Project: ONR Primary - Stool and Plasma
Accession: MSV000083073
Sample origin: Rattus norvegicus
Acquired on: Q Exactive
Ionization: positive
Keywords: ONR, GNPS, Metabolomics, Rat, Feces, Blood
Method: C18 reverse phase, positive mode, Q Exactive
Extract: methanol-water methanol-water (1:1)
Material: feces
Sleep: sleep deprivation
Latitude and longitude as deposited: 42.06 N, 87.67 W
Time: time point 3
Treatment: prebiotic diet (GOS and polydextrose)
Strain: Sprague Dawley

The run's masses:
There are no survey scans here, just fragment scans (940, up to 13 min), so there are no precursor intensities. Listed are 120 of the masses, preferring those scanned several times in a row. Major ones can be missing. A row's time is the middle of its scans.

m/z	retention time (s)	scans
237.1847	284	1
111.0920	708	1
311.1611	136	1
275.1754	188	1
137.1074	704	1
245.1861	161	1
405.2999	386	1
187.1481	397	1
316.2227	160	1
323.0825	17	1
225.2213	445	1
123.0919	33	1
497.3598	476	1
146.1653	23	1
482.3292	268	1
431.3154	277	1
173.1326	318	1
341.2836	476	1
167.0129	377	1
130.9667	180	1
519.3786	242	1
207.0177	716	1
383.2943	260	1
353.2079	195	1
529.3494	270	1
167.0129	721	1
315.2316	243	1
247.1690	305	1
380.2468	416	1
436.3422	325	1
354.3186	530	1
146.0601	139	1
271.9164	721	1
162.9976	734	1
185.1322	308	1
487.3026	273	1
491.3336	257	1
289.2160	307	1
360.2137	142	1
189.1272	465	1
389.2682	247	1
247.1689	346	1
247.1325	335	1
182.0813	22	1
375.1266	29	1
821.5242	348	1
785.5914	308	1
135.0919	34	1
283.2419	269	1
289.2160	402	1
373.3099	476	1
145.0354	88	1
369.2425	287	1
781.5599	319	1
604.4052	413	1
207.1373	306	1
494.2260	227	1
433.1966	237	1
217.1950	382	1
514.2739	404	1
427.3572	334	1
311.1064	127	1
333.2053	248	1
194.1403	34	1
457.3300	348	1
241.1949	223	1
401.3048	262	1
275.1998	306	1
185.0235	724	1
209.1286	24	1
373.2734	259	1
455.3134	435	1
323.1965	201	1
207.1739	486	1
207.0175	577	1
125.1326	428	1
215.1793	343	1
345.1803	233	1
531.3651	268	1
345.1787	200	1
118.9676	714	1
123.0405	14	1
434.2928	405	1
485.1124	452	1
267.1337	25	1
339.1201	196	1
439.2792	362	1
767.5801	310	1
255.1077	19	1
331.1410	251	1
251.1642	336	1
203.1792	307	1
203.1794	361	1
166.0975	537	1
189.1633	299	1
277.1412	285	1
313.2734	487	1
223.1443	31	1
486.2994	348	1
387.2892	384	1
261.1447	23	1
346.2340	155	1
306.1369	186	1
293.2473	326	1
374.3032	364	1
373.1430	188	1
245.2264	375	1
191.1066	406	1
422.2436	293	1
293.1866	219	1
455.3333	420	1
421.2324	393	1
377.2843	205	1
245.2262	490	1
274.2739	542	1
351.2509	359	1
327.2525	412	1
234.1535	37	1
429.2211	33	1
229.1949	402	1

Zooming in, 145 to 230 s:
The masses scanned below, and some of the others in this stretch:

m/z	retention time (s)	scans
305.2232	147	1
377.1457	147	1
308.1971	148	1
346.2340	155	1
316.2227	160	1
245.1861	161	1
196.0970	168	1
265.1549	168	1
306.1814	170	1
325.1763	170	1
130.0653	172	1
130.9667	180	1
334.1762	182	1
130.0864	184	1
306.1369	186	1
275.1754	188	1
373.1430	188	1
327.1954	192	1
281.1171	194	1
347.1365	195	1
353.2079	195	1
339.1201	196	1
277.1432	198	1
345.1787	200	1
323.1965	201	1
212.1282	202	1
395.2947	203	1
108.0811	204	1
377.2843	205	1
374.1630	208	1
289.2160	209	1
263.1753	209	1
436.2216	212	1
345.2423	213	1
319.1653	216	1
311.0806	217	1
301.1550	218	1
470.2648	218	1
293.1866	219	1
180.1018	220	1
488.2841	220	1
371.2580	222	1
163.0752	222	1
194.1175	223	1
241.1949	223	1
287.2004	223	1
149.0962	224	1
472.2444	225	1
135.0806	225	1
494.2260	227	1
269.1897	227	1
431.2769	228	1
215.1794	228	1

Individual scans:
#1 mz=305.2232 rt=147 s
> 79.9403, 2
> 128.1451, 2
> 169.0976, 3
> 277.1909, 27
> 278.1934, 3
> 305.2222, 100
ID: Candidate ion formulas, none certain: C18H29N2O2+, score 0.10. Fragments with one fitting formula: 169.0976 C8H13N2O2+.

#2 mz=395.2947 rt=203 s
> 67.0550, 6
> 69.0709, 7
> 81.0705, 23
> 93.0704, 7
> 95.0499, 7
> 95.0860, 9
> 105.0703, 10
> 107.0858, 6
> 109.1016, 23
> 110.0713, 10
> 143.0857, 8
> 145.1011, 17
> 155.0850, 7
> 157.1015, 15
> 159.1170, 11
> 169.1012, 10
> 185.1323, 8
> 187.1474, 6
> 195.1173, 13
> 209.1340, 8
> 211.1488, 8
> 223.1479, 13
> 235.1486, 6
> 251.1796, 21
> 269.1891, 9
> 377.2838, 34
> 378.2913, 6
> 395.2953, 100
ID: Composition C27H39O2+; not identified further.
Peaks:
  67.0550 C5H7+
  69.0709 C5H9+
  81.0705 C6H9+
  93.0704 C7H9+
  95.0499 C6H7O+
  95.0860 C7H11+
  105.0703 C8H9+
  107.0858 C8H11+
  109.1016 C8H13+
  143.0857 C11H11+
  145.1011 C11H13+
  155.0850 C12H11+
  157.1015 C12H13+
  159.1170 C12H15+
  169.1012 C13H13+
  185.1323 C14H17+
  195.1173 C15H15+
  209.1340 C16H17+
  211.1488 C16H19+
  223.1479 C17H19+
  235.1486 C18H19+
  251.1796 C19H23+
  377.2838 C27H37O+ loss of H2O
  378.2913 C27H38O+•
  395.2953 C27H39O2+ precursor

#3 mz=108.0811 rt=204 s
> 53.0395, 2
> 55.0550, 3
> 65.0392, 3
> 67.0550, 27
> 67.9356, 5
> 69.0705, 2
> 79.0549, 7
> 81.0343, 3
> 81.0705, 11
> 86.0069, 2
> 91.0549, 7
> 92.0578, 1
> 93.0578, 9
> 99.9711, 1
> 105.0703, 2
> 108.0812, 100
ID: Composition C7H10N+; not identified further.
Peaks:
  53.0395 C4H5+ loss of C3H5N
  55.0550 C4H7+ loss of C3H3N
  65.0392 C5H5+ loss of C2H5N
  67.0550 C5H7+ loss of C2H3N
  69.0705 C5H9+ loss of C2HN
  79.0549 C6H7+ loss of CH3N
  81.0705 C6H9+ loss of HCN
  91.0549 C7H7+ loss of NH3
  93.0578 C6H7N+•
  108.0812 C7H10N+ precursor

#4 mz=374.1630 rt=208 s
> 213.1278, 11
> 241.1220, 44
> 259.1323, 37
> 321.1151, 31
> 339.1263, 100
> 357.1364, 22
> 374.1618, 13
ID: Ion C17H28NO6S+, likely [M+NH4]+ of C17H24O6S; structure open.
Peaks:
  213.1278 C15H17O+
  241.1220 C16H17O2+
  321.1151 C17H21O4S+ loss of 2 H2O + NH3
  339.1263 C17H23O5S+ loss of H2O + NH3
  357.1364 C17H25O6S+ loss of NH3
  374.1618 C17H28NO6S+ precursor

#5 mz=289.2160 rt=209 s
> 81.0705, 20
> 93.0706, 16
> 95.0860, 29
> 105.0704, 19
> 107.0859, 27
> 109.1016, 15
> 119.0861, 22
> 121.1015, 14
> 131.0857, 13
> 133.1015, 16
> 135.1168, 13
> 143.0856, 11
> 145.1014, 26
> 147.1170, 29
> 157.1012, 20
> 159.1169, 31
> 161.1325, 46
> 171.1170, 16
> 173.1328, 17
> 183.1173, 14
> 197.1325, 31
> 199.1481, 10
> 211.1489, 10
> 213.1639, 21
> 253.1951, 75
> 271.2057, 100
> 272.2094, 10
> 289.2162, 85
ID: Ion C19H29O2+, likely [M+H]+ of C19H28O2; structure open. Likely class: Steroids and steroid derivatives.
Peaks:
  81.0705 C6H9+
  93.0706 C7H9+
  95.0860 C7H11+
  105.0704 C8H9+
  107.0859 C8H11+
  109.1016 C8H13+
  119.0861 C9H11+
  121.1015 C9H13+
  131.0857 C10H11+
  133.1015 C10H13+
  135.1168 C10H15+
  143.0856 C11H11+
  145.1014 C11H13+
  147.1170 C11H15+
  157.1012 C12H13+
  159.1169 C12H15+
  161.1325 C12H17+
  171.1170 C13H15+
  173.1328 C13H17+
  199.1481 C15H19+ loss of C4H10O2
  211.1489 C16H19+
  213.1639 C16H21+ loss of C3H8O2
  253.1951 C19H25+ loss of 2 H2O
  271.2057 C19H27O+ loss of H2O
  289.2162 C19H29O2+ precursor

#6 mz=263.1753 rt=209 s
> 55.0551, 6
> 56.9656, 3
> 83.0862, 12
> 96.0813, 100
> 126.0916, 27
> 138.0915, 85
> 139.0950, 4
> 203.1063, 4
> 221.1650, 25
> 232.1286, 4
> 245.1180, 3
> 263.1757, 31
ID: Tentative composition C15H23N2O2+.
Peaks:
  55.0551 C4H7+
  83.0862 C6H11+
  96.0813 C6H10N+
  126.0916 C7H12NO+
  138.0915 C8H12NO+
  203.1063 C13H15O2+ loss of C2H8N2
  221.1650 C13H21N2O+ loss of C2H2O
  263.1757 C15H23N2O2+ precursor

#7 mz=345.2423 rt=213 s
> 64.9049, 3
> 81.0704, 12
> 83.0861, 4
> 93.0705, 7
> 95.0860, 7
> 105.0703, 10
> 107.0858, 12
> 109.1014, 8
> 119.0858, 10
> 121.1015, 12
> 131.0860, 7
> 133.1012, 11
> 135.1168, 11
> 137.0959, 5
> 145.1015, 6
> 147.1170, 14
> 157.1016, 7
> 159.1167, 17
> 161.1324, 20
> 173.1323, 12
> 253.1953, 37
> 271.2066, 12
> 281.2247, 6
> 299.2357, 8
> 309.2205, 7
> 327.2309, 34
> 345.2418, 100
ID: Composition C22H33O3+; not identified further.
Structure candidates, most likely first:
  Dinorhyocholic acid, CC(C(=O)O)C1CCC2C3C(O)C(O)C4CC(O)CCC4(C)C3CCC12C as [M+H-2H2O]+ 0.17
  CC1C(=O)OC2CC3C4CCC5CC6OC6CC5(C)C4CCC3(C)C21 as [M+H]+ 0.09
  CC1C(=O)OC2CC3C4CCC5CC(O)C(O)CC5(C)C4CCC3(C)C21 as [M+H-H2O]+ 0.07
  CC(C(=O)O)C1CCC2C3CC(=O)C45CC4CCC5(C)C3CCC12C as [M+H]+ 0.04
  CC1C(=O)OC2CC3C4CCC5CC(=O)CCC5(C)C4CCC3(C)C21 as [M+H]+ 0.04
  none of these 0.59
Peaks:
  81.0704 C6H9+
  83.0861 C6H11+
  93.0705 C7H9+
  95.0860 C7H11+
  105.0703 C8H9+
  107.0858 C8H11+
  109.1014 C8H13+
  119.0858 C9H11+
  121.1015 C9H13+
  131.0860 C10H11+
  133.1012 C10H13+
  135.1168 C10H15+
  137.0959 C9H13O+
  145.1015 C11H13+
  147.1170 C11H15+
  157.1016 C12H13+
  159.1167 C12H15+
  161.1324 C12H17+
  173.1323 C13H17+
  253.1953 C19H25+ loss of C3H8O3
  271.2066 C19H27O+ loss of C3H6O2
  345.2418 C22H33O3+ precursor

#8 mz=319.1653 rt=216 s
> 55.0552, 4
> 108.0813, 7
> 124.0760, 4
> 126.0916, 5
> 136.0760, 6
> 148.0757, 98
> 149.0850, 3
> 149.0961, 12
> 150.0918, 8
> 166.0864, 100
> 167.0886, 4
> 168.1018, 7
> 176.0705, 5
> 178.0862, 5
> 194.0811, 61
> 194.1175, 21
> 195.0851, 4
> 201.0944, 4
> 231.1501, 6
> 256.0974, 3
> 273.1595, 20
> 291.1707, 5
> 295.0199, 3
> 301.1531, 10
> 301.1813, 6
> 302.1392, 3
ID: Ion C17H23N2O4+, likely [M+H]+ of C17H22N2O4; structure open.
Peaks:
  108.0813 C7H10N+
  124.0760 C7H10NO+
  126.0916 C7H12NO+
  136.0760 C8H10NO+
  148.0757 C9H10NO+
  149.0961 C10H13O+
  150.0918 C9H12NO+
  166.0864 C9H12NO2+
  168.1018 C9H14NO2+
  176.0705 C10H10NO2+
  178.0862 C10H12NO2+
  194.0811 C10H12NO3+
  194.1175 C11H16NO2+
  231.1501 C14H19N2O+ loss of C3H4O3
  273.1595 C16H21N2O2+ loss of CH2O2
  291.1707 C16H23N2O3+ loss of CO

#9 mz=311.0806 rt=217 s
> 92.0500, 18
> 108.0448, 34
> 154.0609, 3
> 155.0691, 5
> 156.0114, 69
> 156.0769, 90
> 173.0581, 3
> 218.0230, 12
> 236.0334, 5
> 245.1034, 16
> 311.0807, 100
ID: Neutral formula C12H14N4O4S ([M+H]+); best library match Sulfadimethoxine, SMILES COc1cc(NS(=O)(=O)c2ccc(N)cc2)nc(OC)n1. Ambiguous: Sulfadoxine (COc1ncnc(NS(=O)(=O)c2ccc(N)cc2)c1OC) fits too. Belongs to Benzenoids / Benzene and substituted derivatives.
Peaks:
  92.0500 C6H6N+
  108.0448 C6H6NO+
  154.0609 C6H8N3O2+
  156.0114 C6H6NO2S+
  156.0769 C6H10N3O2+
  218.0230 C6H8N3O4S+ loss of C6H7N
  245.1034 C12H13N4O2+ loss of H2O2S
  311.0807 C12H15N4O4S+ precursor

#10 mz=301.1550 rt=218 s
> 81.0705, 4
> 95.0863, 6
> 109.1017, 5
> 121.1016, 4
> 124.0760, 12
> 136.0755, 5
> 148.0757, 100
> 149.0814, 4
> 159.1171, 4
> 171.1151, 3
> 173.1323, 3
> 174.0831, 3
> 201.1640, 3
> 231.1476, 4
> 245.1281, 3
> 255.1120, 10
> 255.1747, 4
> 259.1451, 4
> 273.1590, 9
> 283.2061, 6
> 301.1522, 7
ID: Comes out with scan 8, and together they fit one molecule, C17H22N2O4, as [M+H]+ there and [M+H-H2O]+ here. The ion is then C17H21N2O3+.
Peaks:
  81.0705 C6H9+
  95.0863 C7H11+
  109.1017 C8H13+
  124.0760 C7H10NO+
  136.0755 C8H10NO+
  148.0757 C9H10NO+
  259.1451 C15H19N2O2+ loss of C2H2O
  301.1522 C17H21N2O3+ precursor

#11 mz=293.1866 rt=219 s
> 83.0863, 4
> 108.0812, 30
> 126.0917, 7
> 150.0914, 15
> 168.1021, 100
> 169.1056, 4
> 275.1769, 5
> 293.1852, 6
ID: Composition C16H25N2O3+; not identified further.
Peaks:
  108.0812 C7H10N+
  126.0917 C7H12NO+
  150.0914 C9H12NO+
  168.1021 C9H14NO2+
  275.1769 C16H23N2O2+ loss of H2O
  293.1852 C16H25N2O3+ precursor

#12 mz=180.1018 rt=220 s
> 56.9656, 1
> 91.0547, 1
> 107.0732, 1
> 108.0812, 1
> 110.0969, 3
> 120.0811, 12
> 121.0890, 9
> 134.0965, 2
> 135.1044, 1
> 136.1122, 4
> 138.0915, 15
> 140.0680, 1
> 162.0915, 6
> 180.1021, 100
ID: Composition C10H14NO2+; not identified further.
Peaks:
  108.0812 C7H10N+ loss of C3H4O2
  110.0969 C7H12N+ loss of C3H2O2
  120.0811 C8H10N+ loss of C2H4O2
  121.0890 C8H11N+•
  134.0965 C9H12N+ loss of CH2O2
  136.1122 C9H14N+ loss of CO2
  138.0915 C8H12NO+ loss of C2H2O
  162.0915 C10H12NO+ loss of H2O
  180.1021 C10H14NO2+ precursor

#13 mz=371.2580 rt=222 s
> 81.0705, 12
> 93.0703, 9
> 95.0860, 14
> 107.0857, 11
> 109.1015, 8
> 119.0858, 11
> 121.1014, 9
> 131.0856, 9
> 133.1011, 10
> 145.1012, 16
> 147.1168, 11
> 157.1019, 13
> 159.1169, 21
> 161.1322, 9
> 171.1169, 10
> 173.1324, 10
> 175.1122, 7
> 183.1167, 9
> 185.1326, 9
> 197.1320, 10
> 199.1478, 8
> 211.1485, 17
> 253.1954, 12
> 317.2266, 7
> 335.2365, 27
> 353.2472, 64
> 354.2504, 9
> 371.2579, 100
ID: Composition C24H35O3+; not identified further.
Peaks:
  81.0705 C6H9+
  93.0703 C7H9+
  95.0860 C7H11+
  107.0857 C8H11+
  109.1015 C8H13+
  119.0858 C9H11+
  121.1014 C9H13+
  131.0856 C10H11+
  133.1011 C10H13+
  145.1012 C11H13+
  147.1168 C11H15+
  157.1019 C12H13+
  159.1169 C12H15+
  161.1322 C12H17+
  171.1169 C13H15+
  173.1324 C13H17+
  175.1122 C12H15O+
  183.1167 C14H15+
  185.1326 C14H17+
  197.1320 C15H17+
  199.1478 C15H19+
  211.1485 C16H19+
  253.1954 C19H25+
  317.2266 C24H29+ loss of 3 H2O
  335.2365 C24H31O+ loss of 2 H2O
  353.2472 C24H33O2+ loss of H2O
  371.2579 C24H35O3+ precursor

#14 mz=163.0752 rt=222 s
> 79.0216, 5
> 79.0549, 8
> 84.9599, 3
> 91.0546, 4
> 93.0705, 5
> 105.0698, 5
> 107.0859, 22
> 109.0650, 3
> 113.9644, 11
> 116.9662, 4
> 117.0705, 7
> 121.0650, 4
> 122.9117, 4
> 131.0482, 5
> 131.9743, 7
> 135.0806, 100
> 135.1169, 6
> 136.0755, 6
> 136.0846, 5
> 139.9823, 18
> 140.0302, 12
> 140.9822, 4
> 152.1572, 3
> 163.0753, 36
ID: Composition C10H11O2+; not identified further.
Peaks:
  79.0549 C6H7+ loss of C4H4O2
  93.0705 C7H9+ loss of C3H2O2
  105.0698 C8H9+ loss of C2H2O2
  107.0859 C8H11+ loss of C2O2
  117.0705 C9H9+ loss of CH2O2
  121.0650 C8H9O+ loss of C2H2O
  135.0806 C9H11O+ loss of CO
  163.0753 C10H11O2+ precursor

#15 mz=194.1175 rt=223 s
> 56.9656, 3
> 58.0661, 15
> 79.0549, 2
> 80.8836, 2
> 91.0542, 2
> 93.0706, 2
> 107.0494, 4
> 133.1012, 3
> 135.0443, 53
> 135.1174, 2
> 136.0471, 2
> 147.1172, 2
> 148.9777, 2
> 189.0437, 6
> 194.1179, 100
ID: Composition C11H16NO2+; not identified further.
Peaks:
  58.0661 C3H8N+
  107.0494 C7H7O+ loss of C4H9NO
  133.1012 C10H13+ loss of CH3NO2
  135.0443 C8H7O2+ loss of C3H9N
  194.1179 C11H16NO2+ precursor

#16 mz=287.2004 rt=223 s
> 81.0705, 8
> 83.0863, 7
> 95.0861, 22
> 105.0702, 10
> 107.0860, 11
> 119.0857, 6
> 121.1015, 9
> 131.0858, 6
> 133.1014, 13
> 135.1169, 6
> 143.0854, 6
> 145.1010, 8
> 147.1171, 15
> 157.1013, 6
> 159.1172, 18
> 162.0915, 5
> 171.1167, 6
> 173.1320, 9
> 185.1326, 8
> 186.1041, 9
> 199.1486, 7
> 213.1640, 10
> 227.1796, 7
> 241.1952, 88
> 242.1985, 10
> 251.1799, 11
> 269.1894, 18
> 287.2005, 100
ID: Composition C19H27O2+; not identified further.
Peaks:
  81.0705 C6H9+
  83.0863 C6H11+
  95.0861 C7H11+
  105.0702 C8H9+
  107.0860 C8H11+
  119.0857 C9H11+
  121.1015 C9H13+
  131.0858 C10H11+
  133.1014 C10H13+
  135.1169 C10H15+
  143.0854 C11H11+
  145.1010 C11H13+
  147.1171 C11H15+
  157.1013 C12H13+
  159.1172 C12H15+
  171.1167 C13H15+
  173.1320 C13H17+
  185.1326 C14H17+
  186.1041 C13H14O+•
  199.1486 C15H19+ loss of C4H8O2
  213.1640 C16H21+ loss of C3H6O2
  227.1796 C17H23+ loss of C2H4O2
  241.1952 C18H25+ loss of CH2O2
  251.1799 C19H23+ loss of 2 H2O
  287.2005 C19H27O2+ precursor

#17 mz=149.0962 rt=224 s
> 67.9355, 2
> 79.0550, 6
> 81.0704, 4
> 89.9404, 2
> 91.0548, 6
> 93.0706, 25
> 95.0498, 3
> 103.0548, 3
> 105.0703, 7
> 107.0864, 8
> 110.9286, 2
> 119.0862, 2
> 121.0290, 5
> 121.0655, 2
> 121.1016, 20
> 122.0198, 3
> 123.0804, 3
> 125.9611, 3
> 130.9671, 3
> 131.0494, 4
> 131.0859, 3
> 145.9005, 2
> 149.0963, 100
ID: Composition C10H13O+; not identified further.
Peaks:
  79.0550 C6H7+ loss of C4H6O
  81.0704 C6H9+ loss of C4H4O
  91.0548 C7H7+ loss of C3H6O
  93.0706 C7H9+ loss of C3H4O
  95.0498 C6H7O+ loss of C4H6
  103.0548 C8H7+ loss of C2H6O
  105.0703 C8H9+ loss of C2H4O
  107.0864 C8H11+ loss of C2H2O
  119.0862 C9H11+ loss of CH2O
  121.0655 C8H9O+ loss of C2H4
  121.1016 C9H13+ loss of CO
  123.0804 C8H11O+ loss of C2H2
  131.0859 C10H11+ loss of H2O
  149.0963 C10H13O+ precursor

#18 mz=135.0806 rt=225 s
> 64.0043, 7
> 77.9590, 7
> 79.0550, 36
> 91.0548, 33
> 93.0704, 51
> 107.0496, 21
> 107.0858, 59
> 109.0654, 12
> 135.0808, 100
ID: Composition C9H11O+; not identified further.
Peaks:
  79.0550 C6H7+ loss of C3H4O
  91.0548 C7H7+ loss of C2H4O
  93.0704 C7H9+ loss of C2H2O
  107.0496 C7H7O+ loss of C2H4
  107.0858 C8H11+ loss of CO
  109.0654 C7H9O+ loss of C2H2
  135.0808 C9H11O+ precursor

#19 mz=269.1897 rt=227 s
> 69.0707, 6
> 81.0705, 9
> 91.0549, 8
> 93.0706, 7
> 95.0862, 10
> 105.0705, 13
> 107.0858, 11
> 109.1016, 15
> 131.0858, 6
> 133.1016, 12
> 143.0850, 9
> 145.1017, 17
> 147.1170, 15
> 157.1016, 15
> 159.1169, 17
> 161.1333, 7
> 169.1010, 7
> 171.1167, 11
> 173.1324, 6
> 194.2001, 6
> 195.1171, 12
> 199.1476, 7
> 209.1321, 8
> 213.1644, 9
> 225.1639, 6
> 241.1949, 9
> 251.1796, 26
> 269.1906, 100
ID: Composition C19H25O+; not identified further.
Peaks:
  69.0707 C5H9+
  81.0705 C6H9+
  91.0549 C7H7+
  93.0706 C7H9+
  95.0862 C7H11+
  105.0705 C8H9+
  107.0858 C8H11+
  109.1016 C8H13+
  131.0858 C10H11+
  133.1016 C10H13+
  143.0850 C11H11+
  145.1017 C11H13+
  147.1170 C11H15+
  157.1016 C12H13+
  159.1169 C12H15+
  161.1333 C12H17+
  169.1010 C13H13+
  171.1167 C13H15+ loss of C6H10O
  173.1324 C13H17+ loss of C6H8O
  195.1171 C15H15+ loss of C4H10O
  199.1476 C15H19+ loss of C4H6O
  209.1321 C16H17+ loss of C3H8O
  213.1644 C16H21+ loss of C3H4O
  225.1639 C17H21+ loss of C2H4O
  241.1949 C18H25+ loss of CO
  251.1796 C19H23+ loss of H2O
  269.1906 C19H25O+ precursor

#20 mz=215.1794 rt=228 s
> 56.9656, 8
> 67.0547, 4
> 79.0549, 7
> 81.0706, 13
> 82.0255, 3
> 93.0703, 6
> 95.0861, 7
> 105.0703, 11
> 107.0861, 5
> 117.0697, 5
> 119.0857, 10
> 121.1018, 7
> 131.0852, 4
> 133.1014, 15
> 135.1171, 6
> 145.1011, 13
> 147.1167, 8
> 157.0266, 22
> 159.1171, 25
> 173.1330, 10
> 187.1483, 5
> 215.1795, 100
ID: Composition C16H23+; not identified further.
Peaks:
  67.0547 C5H7+
  79.0549 C6H7+
  81.0706 C6H9+
  93.0703 C7H9+
  95.0861 C7H11+
  105.0703 C8H9+
  107.0861 C8H11+
  117.0697 C9H9+ loss of C7H14
  119.0857 C9H11+ loss of C7H12
  121.1018 C9H13+ loss of C7H10
  131.0852 C10H11+ loss of C6H12
  133.1014 C10H13+ loss of C6H10
  135.1171 C10H15+ loss of C6H8
  145.1011 C11H13+ loss of C5H10
  147.1167 C11H15+ loss of C5H8
  159.1171 C12H15+ loss of C4H8
  173.1330 C13H17+ loss of C3H6
  187.1483 C14H19+ loss of C2H4
  215.1795 C16H23+ precursor

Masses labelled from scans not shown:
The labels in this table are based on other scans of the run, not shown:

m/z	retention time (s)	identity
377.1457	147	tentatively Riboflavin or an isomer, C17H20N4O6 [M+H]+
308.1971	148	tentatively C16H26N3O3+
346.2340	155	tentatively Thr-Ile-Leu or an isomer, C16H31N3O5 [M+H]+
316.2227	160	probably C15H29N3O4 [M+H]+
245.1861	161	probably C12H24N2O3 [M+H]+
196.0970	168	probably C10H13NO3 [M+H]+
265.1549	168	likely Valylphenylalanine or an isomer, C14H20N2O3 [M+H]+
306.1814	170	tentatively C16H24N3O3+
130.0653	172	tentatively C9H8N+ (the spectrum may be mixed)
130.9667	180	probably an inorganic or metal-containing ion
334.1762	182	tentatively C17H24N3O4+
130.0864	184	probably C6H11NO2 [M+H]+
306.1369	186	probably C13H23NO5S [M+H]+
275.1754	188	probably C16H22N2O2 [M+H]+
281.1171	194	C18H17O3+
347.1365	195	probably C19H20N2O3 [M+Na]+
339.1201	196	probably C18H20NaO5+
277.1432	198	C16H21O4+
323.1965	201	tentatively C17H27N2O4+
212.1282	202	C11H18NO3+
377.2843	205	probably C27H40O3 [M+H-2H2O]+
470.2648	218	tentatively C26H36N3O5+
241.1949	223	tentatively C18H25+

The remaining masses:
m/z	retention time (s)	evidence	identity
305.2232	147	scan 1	unassigned
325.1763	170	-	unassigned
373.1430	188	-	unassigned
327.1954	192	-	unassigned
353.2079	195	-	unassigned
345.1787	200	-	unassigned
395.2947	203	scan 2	C27H39O2+
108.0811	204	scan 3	C7H10N+
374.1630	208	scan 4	probably C17H24O6S [M+NH4]+
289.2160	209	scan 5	probably C19H28O2 [M+H]+
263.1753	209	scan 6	tentatively C15H23N2O2+
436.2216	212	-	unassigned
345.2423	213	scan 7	C22H33O3+
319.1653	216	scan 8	probably C17H22N2O4 [M+H]+
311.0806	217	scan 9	putatively Sulfadimethoxine or an isomer, C12H14N4O4S [M+H]+, often an added standard
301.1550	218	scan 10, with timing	probably [M+H-H2O]+ of the molecule that gives 319.1653 (C17H22N2O4)
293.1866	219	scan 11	C16H25N2O3+
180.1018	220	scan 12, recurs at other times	C10H14NO2+ (perhaps background, or a peak's tail)
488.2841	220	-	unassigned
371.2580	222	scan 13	C24H35O3+
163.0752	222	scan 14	C10H11O2+
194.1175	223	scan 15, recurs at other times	C11H16NO2+ (perhaps background, or a peak's tail)
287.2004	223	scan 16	C19H27O2+
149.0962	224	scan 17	C10H13O+
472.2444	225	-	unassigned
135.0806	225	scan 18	C9H11O+
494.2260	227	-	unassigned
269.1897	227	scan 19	C19H25O+
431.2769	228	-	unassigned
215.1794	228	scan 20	C16H23+

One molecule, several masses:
- At 216 s, 2 masses probably come from one molecule, C17H22N2O4: 319.1653 [M+H]+ and 301.1550 [M+H-H2O]+.